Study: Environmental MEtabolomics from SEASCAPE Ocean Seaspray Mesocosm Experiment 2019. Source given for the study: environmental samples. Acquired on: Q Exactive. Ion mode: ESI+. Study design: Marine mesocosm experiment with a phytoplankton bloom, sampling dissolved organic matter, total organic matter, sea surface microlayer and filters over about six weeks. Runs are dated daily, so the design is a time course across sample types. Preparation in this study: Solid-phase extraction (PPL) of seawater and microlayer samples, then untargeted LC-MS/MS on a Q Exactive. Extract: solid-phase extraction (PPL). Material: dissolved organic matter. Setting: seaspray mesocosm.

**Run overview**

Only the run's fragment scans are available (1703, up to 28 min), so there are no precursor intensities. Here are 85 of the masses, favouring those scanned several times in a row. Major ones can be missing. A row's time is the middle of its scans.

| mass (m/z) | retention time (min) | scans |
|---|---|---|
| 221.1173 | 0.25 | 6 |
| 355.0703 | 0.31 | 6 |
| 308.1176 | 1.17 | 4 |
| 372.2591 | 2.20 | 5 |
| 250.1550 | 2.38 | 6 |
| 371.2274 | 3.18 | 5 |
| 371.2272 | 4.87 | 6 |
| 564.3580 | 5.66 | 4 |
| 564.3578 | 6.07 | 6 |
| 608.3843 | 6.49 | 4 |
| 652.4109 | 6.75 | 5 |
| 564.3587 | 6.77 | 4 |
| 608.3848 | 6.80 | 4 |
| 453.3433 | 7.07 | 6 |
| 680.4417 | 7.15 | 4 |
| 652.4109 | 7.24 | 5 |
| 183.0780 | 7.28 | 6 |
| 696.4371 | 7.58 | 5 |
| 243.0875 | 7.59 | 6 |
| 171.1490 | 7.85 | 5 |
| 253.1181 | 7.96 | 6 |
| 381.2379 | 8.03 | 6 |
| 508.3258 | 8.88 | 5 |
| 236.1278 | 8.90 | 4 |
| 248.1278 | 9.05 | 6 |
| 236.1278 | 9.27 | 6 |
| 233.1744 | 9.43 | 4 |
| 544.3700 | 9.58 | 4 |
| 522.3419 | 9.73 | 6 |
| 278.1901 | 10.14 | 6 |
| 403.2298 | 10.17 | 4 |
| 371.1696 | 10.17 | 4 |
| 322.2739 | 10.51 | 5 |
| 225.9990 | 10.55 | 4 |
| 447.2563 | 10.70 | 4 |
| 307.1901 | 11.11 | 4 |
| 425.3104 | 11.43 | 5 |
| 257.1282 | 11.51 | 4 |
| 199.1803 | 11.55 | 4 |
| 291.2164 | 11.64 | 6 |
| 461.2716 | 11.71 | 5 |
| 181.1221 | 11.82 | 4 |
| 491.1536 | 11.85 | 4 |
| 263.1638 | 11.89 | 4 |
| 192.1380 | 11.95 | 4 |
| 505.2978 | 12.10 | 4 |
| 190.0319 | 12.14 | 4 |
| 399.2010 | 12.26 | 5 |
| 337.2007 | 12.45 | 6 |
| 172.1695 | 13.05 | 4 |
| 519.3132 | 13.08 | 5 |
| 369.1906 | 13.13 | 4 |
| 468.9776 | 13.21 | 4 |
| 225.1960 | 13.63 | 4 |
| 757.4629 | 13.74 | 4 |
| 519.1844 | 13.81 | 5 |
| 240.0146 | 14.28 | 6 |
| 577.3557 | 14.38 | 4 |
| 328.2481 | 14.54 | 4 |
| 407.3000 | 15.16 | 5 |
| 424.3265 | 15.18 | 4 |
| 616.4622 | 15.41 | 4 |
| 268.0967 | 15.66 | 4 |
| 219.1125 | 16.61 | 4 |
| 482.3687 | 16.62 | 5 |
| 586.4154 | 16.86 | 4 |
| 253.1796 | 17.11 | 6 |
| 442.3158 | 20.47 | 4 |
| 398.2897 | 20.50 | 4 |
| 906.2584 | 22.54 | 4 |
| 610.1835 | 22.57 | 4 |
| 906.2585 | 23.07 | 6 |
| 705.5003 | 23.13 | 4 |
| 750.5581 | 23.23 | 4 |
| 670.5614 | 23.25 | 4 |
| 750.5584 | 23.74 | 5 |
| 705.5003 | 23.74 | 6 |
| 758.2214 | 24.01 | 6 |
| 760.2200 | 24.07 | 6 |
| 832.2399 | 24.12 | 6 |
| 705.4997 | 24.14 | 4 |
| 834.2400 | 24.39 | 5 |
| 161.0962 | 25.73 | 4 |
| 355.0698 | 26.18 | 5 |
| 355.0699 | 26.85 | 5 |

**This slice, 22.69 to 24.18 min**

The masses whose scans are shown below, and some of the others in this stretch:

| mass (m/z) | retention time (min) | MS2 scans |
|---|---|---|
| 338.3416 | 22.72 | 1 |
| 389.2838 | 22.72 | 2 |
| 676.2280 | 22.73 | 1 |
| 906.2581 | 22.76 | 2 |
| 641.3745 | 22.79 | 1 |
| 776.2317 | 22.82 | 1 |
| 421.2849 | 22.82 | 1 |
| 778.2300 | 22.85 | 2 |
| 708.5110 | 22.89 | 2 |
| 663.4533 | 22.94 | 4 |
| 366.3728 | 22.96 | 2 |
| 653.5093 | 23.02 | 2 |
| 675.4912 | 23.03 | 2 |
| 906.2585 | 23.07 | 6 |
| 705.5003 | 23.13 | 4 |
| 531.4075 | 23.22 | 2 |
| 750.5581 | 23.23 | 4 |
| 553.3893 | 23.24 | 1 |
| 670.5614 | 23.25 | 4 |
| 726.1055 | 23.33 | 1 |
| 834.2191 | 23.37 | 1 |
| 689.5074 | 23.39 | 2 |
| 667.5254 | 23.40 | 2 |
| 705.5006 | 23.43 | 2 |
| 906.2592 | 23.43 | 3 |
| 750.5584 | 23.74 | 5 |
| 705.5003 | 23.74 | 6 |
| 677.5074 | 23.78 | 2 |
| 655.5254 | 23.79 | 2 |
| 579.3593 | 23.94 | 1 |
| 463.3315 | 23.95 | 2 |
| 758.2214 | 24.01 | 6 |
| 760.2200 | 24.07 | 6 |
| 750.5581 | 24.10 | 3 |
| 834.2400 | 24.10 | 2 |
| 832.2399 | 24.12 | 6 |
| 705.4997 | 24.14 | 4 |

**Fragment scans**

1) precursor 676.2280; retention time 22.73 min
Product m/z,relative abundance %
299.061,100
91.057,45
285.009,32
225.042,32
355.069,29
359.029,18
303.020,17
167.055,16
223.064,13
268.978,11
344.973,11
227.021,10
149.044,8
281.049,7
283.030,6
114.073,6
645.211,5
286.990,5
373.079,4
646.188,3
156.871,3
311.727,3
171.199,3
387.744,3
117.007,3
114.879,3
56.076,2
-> Likely siloxane background ion.

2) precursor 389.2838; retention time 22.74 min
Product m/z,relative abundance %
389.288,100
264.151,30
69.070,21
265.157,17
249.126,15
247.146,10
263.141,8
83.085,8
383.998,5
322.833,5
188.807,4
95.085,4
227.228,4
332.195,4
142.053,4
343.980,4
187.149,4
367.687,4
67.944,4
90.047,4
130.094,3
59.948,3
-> Fragments with one fitting formula: 95.085 C7H11+, 83.085 C6H11+, 69.070 C5H9+.

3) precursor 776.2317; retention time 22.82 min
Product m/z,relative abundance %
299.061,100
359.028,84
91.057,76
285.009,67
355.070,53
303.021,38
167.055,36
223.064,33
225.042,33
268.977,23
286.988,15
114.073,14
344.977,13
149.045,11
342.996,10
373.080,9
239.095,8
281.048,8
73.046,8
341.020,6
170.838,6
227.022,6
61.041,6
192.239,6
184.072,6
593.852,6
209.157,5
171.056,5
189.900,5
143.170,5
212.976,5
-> Likely siloxane background ion.

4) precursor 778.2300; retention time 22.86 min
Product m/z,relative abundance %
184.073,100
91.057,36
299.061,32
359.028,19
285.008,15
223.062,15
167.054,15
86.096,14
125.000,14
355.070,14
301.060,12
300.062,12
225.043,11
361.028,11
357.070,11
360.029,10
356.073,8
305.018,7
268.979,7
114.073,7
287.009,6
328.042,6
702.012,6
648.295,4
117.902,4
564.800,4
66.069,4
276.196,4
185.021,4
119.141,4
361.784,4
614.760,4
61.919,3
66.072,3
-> Likely siloxane background ion.

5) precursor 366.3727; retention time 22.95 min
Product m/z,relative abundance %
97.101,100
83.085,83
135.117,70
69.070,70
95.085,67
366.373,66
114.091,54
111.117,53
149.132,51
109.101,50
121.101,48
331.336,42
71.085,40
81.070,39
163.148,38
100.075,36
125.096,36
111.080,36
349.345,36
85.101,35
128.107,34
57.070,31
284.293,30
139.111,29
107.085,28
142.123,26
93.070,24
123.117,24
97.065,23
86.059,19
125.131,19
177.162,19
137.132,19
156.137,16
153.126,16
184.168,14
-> A weak lead: FA 24:1 amide, C24H47NO, [M+H]+.
Peak assignments: 57.070 C4H9+; 69.070 C5H9+; 71.085 C5H11+; 81.070 C6H9+; 83.085 C6H11+; 85.101 C6H13+; 86.059 C4H8NO+; 93.070 C7H9+; 95.085 C7H11+; 97.065 C6H9O+; 97.101 C7H13+; 100.075 C5H10NO+; 107.085 C8H11+; 109.101 C8H13+; 111.080 C7H11O+; 111.117 C8H15+; 114.091 C6H12NO+; 121.101 C9H13+; 123.117 C9H15+; 125.096 C8H13O+; 128.107 C7H14NO+; 135.117 C10H15+; 137.132 C10H17+; 139.111 C9H15O+; 142.123 C8H16NO+; 149.132 C11H17+; 163.148 C12H19+; 284.293 C18H38NO+ (C6H10 lost); 331.336 C24H43+ (H2O + NH3 lost); 349.345 C24H45O+ (NH3 lost); 366.373 C24H48NO+ precursor

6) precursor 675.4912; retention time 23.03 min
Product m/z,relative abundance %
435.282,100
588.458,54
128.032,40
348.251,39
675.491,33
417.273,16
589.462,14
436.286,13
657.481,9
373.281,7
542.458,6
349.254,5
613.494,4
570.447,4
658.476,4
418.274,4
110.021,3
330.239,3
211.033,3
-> [M+Na]+ of C37H68N2O7; a weak lead is CC(C)CCCCCCCC=CCCC(=O)OC(CCCCCCCCCCCC(C)C)CC(=O)NCC(=O)NC(CO)C(=O)O or something close to it.
Structure candidates for C37H68N2O7 [M+Na]+, most likely first: CC(C)CCCCCCCC=CCCC(=O)OC(CCCCCCCCCCCC(C)C)CC(=O)NCC(=O)NC(CO)C(=O)O, p=41%; CCCCCC=CCCCCCCCC(=O)OC(CCCCCCCC)CCCCCCCC(=O)NCC(=O)NC(CO)C(=O)O, p=10%; CCCCCC=CCCCCCCCC(=O)OC(CCCCCCC)CCCCCCCCC(=O)NCC(=O)NC(CO)C(=O)O (in silico), p=4%; something else, p=45%
Peak assignments: 128.032 C3H7NNaO3+; 348.251 C19H35NNaO3+; 373.281 C21H38N2NaO2+; 417.273 C22H38N2NaO4+; 435.282 C22H40N2NaO5+; 570.447 C34H61NNaO4+ (C3H7NO3 lost); 588.458 C34H63NNaO5+ (C3H5NO2 lost); 657.481 C37H66N2NaO6+ (H2O lost); 675.491 C37H68N2NaO7+ precursor

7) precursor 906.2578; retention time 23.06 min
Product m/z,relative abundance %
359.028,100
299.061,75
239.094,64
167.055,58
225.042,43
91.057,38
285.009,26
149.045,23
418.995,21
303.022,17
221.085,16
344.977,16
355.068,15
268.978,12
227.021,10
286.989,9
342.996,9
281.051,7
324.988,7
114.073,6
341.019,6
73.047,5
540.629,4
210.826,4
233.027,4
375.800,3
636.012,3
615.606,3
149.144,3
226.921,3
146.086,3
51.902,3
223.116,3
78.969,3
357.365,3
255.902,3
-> Likely siloxane background ion.

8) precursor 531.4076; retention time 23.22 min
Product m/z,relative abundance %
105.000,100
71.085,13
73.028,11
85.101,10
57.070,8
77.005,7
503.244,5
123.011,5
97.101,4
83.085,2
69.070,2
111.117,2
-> [M+H]+ of C30H58O5S; probably CCCCCCCCCCCCOC(=O)CCSCCC(=O)OCCCCCCC(O)CCCCC or a near isomer.
Peak assignments: 57.070 C4H9+; 71.085 C5H11+; 73.028 C3H5O2+; 77.005 C2H5OS+; 85.101 C6H13+; 105.000 C3H5O2S+; 123.011 C3H7O3S+

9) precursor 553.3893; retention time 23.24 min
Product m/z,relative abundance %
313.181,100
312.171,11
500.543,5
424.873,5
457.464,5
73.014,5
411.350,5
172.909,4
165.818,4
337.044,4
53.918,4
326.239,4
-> Appears at about the same time as scan 8, and the two masses fit one molecule, C30H58O5S, as [M+H]+ there and [M+Na]+ here. Without that clue: [M+Na]+ of C30H58O5S; a weak lead is Didodecyl 3,3'-sulphinylbispropionate, CCCCCCCCCCCCOC(=O)CC[S+]([O-])CCC(=O)OCCCCCCCCCCCC or something close to it.
Peak assignments: 313.181 C15H30NaO3S+

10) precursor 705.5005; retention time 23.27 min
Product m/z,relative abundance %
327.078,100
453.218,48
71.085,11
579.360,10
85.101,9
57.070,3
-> Ion formula probably C45H70O4P+.
Structure candidates for C45H69O4P [M+H]+, most likely first: tris(2-nonylphenyl) phosphate, CCCCCCCCCc1ccccc1OP(=O)(Oc1ccccc1CCCCCCCCC)Oc1ccccc1CCCCCCCCC, p=9%; tris[2-(7-methyloctyl)phenyl] phosphate, CC(C)CCCCCCc1ccccc1OP(=O)(Oc1ccccc1CCCCCCC(C)C)Oc1ccccc1CCCCCCC(C)C, p=7%; tris(4-nonylphenyl) phosphate, CCCCCCCCCc1ccc(OP(=O)(Oc2ccc(CCCCCCCCC)cc2)Oc2ccc(CCCCCCCCC)cc2)cc1, p=7%; CCCCCCC(C)(C)c1ccc(OP(=O)(Oc2ccc(C(C)(C)CCCCCC)cc2)Oc2ccc(C(C)(C)CCCCCC)cc2)cc1 (in silico), p=4%; something else, p=73%
Peak assignments: 71.085 C5H11+; 85.101 C6H13+; 327.078 C18H16O4P+; 453.218 C27H34O4P+; 579.360 C36H52O4P+ (C9H18 lost)

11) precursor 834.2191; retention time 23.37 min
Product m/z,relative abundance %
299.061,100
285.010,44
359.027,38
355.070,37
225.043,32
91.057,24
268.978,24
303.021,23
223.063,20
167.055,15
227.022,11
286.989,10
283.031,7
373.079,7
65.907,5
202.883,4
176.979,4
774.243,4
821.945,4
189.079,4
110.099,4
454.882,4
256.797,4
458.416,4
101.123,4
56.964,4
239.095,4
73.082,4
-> Likely siloxane background ion.

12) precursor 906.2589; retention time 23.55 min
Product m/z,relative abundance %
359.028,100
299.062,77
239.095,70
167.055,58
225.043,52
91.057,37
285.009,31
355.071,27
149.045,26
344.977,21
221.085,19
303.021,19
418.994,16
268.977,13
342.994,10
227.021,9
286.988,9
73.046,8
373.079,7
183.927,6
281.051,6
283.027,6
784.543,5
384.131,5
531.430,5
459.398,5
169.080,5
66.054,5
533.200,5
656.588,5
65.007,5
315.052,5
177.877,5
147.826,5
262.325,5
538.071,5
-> Likely siloxane background ion.

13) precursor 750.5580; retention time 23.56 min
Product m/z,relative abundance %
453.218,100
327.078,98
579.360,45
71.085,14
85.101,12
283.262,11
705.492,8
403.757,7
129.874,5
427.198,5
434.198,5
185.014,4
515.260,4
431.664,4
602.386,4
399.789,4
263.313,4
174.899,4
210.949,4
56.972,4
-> Fragments with one fitting formula: 85.101 C6H13+, 71.085 C5H11+. Formula candidates: C47H77NO4P+, score 0.24.

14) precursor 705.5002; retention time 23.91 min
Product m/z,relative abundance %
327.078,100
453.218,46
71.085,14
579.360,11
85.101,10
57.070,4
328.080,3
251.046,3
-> Ion formula probably C45H70O4P+.
Structure candidates for C45H69O4P [M+H]+, most likely first: tris(2-nonylphenyl) phosphate, CCCCCCCCCc1ccccc1OP(=O)(Oc1ccccc1CCCCCCCCC)Oc1ccccc1CCCCCCCCC, p=9%; tris[2-(7-methyloctyl)phenyl] phosphate, CC(C)CCCCCCc1ccccc1OP(=O)(Oc1ccccc1CCCCCCC(C)C)Oc1ccccc1CCCCCCC(C)C, p=7%; tris(4-nonylphenyl) phosphate, CCCCCCCCCc1ccc(OP(=O)(Oc2ccc(CCCCCCCCC)cc2)Oc2ccc(CCCCCCCCC)cc2)cc1, p=7%; CCCCCCC(C)(C)c1ccc(OP(=O)(Oc2ccc(C(C)(C)CCCCCC)cc2)Oc2ccc(C(C)(C)CCCCCC)cc2)cc1 (in silico), p=4%; something else, p=73%
Peak assignments: 71.085 C5H11+; 85.101 C6H13+; 327.078 C18H16O4P+; 453.218 C27H34O4P+; 579.360 C36H52O4P+ (C9H18 lost)

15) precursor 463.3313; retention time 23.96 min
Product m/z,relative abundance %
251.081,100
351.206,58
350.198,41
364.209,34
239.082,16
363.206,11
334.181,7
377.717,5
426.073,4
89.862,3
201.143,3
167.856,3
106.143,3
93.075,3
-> [M+H]+ of C30H42N2O2; a weak lead is 1,4-bis(octylamino)anthracene-9,10-dione, CCCCCCCCNc1ccc(NCCCCCCCC)c2c1C(=O)c1ccccc1C2=O or something close to it. Class: Anthracenes.
Structure candidates for C30H42N2O2 [M+H]+, most likely first: 1,4-bis(octylamino)anthracene-9,10-dione, CCCCCCCCNc1ccc(NCCCCCCCC)c2c1C(=O)c1ccccc1C2=O, p=26%; 1,4-bis(2-ethylhexylamino)anthracene-9,10-dione, CCCCC(CC)CNc1ccc(NCC(CC)CCCC)c2c1C(=O)c1ccccc1C2=O, p=26%; something else, p=48%
Peak assignments: 239.082 C14H11N2O2+; 251.081 C15H11N2O2+; 334.181 C22H24NO2+ (C8H19N lost); 350.198 C22H26N2O2+•; 351.206 C22H27N2O2+ (C8H16 lost); 363.206 C23H27N2O2+ (C7H16 lost)

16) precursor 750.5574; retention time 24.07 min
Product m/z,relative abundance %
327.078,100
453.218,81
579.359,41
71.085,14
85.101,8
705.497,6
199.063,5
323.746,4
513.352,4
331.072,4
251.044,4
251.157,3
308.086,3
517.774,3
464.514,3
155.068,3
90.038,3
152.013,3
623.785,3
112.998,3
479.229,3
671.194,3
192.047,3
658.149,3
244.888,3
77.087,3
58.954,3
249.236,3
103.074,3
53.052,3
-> Fragments with one fitting formula: 85.101 C6H13+, 71.085 C5H11+.

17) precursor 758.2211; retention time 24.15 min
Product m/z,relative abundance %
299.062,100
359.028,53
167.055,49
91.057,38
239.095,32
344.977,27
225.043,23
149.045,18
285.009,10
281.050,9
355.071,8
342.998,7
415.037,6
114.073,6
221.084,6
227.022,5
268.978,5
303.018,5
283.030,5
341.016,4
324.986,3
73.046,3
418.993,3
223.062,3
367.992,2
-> Likely siloxane background ion.

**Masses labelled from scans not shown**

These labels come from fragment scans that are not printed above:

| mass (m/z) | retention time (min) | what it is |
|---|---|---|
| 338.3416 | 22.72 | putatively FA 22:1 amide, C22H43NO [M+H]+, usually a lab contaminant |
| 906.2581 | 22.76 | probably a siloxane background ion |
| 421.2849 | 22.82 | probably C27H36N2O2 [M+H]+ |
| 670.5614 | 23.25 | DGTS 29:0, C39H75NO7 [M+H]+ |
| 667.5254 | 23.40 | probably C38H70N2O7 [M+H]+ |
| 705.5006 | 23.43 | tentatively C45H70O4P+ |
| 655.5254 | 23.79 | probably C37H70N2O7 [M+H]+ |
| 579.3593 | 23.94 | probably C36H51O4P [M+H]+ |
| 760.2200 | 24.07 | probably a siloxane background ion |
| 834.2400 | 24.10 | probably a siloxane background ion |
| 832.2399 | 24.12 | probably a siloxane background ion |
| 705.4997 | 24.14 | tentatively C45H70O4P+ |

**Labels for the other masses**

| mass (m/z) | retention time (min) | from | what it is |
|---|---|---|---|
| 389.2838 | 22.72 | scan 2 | no label |
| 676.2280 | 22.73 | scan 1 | probably a siloxane background ion |
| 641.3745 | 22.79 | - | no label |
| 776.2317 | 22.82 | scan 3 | probably a siloxane background ion |
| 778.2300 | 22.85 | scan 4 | probably a siloxane background ion |
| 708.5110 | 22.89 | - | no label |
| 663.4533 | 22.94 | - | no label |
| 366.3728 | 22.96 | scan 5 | tentatively FA 24:1 amide, C24H47NO [M+H]+, usually a lab contaminant |
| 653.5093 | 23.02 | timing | probably [M+H]+ of the molecule that gives 675.4912 (C37H68N2O7) |
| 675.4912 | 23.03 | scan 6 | tentatively CC(C)CCCCCCCC=CCCC(=O)OC(CCCCCCCCCCCC(C)C)CC(=O)NCC(=O)NC(CO)C(=O)O or an isomer, C37H68N2O7 [M+Na]+ |
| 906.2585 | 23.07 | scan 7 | probably a siloxane background ion |
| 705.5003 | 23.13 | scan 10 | tentatively C45H70O4P+ |
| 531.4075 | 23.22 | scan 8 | likely CCCCCCCCCCCCOC(=O)CCSCCC(=O)OCCCCCCC(O)CCCCC or an isomer, C30H58O5S [M+H]+, usually a lab contaminant |
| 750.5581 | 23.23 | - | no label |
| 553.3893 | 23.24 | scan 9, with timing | tentatively Didodecyl 3,3'-sulphinylbispropionate or an isomer, C30H58O5S [M+Na]+, usually a lab contaminant, though it may just be [M+Na]+ of the molecule that gives 531.4075 (likely CCCCCCCCCCCCOC(=O)CCSCCC(=O)OCCCCCCC(O)CCCCC or an isomer), usually a lab contaminant |
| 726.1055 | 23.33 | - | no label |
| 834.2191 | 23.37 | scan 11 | probably a siloxane background ion |
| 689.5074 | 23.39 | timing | probably [M+Na]+ of the molecule that gives 667.5254 (C38H70N2O7) |
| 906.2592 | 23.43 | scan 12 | probably a siloxane background ion |
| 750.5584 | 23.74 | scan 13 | no label |
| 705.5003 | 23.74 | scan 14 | tentatively C45H70O4P+ |
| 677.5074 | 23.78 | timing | probably [M+Na]+ of the molecule that gives 655.5254 (C37H70N2O7) |
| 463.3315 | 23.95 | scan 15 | tentatively 1,4-bis(octylamino)anthracene-9,10-dione or an isomer, C30H42N2O2 [M+H]+, usually a lab contaminant |
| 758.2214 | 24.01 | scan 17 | probably a siloxane background ion |
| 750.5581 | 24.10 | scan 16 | no label |

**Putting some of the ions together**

- At 23.03 min, 2 masses probably come from one molecule, tentatively CC(C)CCCCCCCC=CCCC(=O)OC(CCCCCCCCCCCC(C)C)CC(=O)NCC(=O)NC(CO)C(=O)O or an isomer (C37H68N2O7): 675.4912 [M+Na]+ and 653.5093 [M+H]+.
- At 23.40 min, 2 masses probably come from one molecule, C38H70N2O7: 667.5254 [M+H]+ and 689.5074 [M+Na]+.
- At 23.79 min, 2 masses probably come from one molecule, C37H70N2O7: 655.5254 [M+H]+ and 677.5074 [M+Na]+.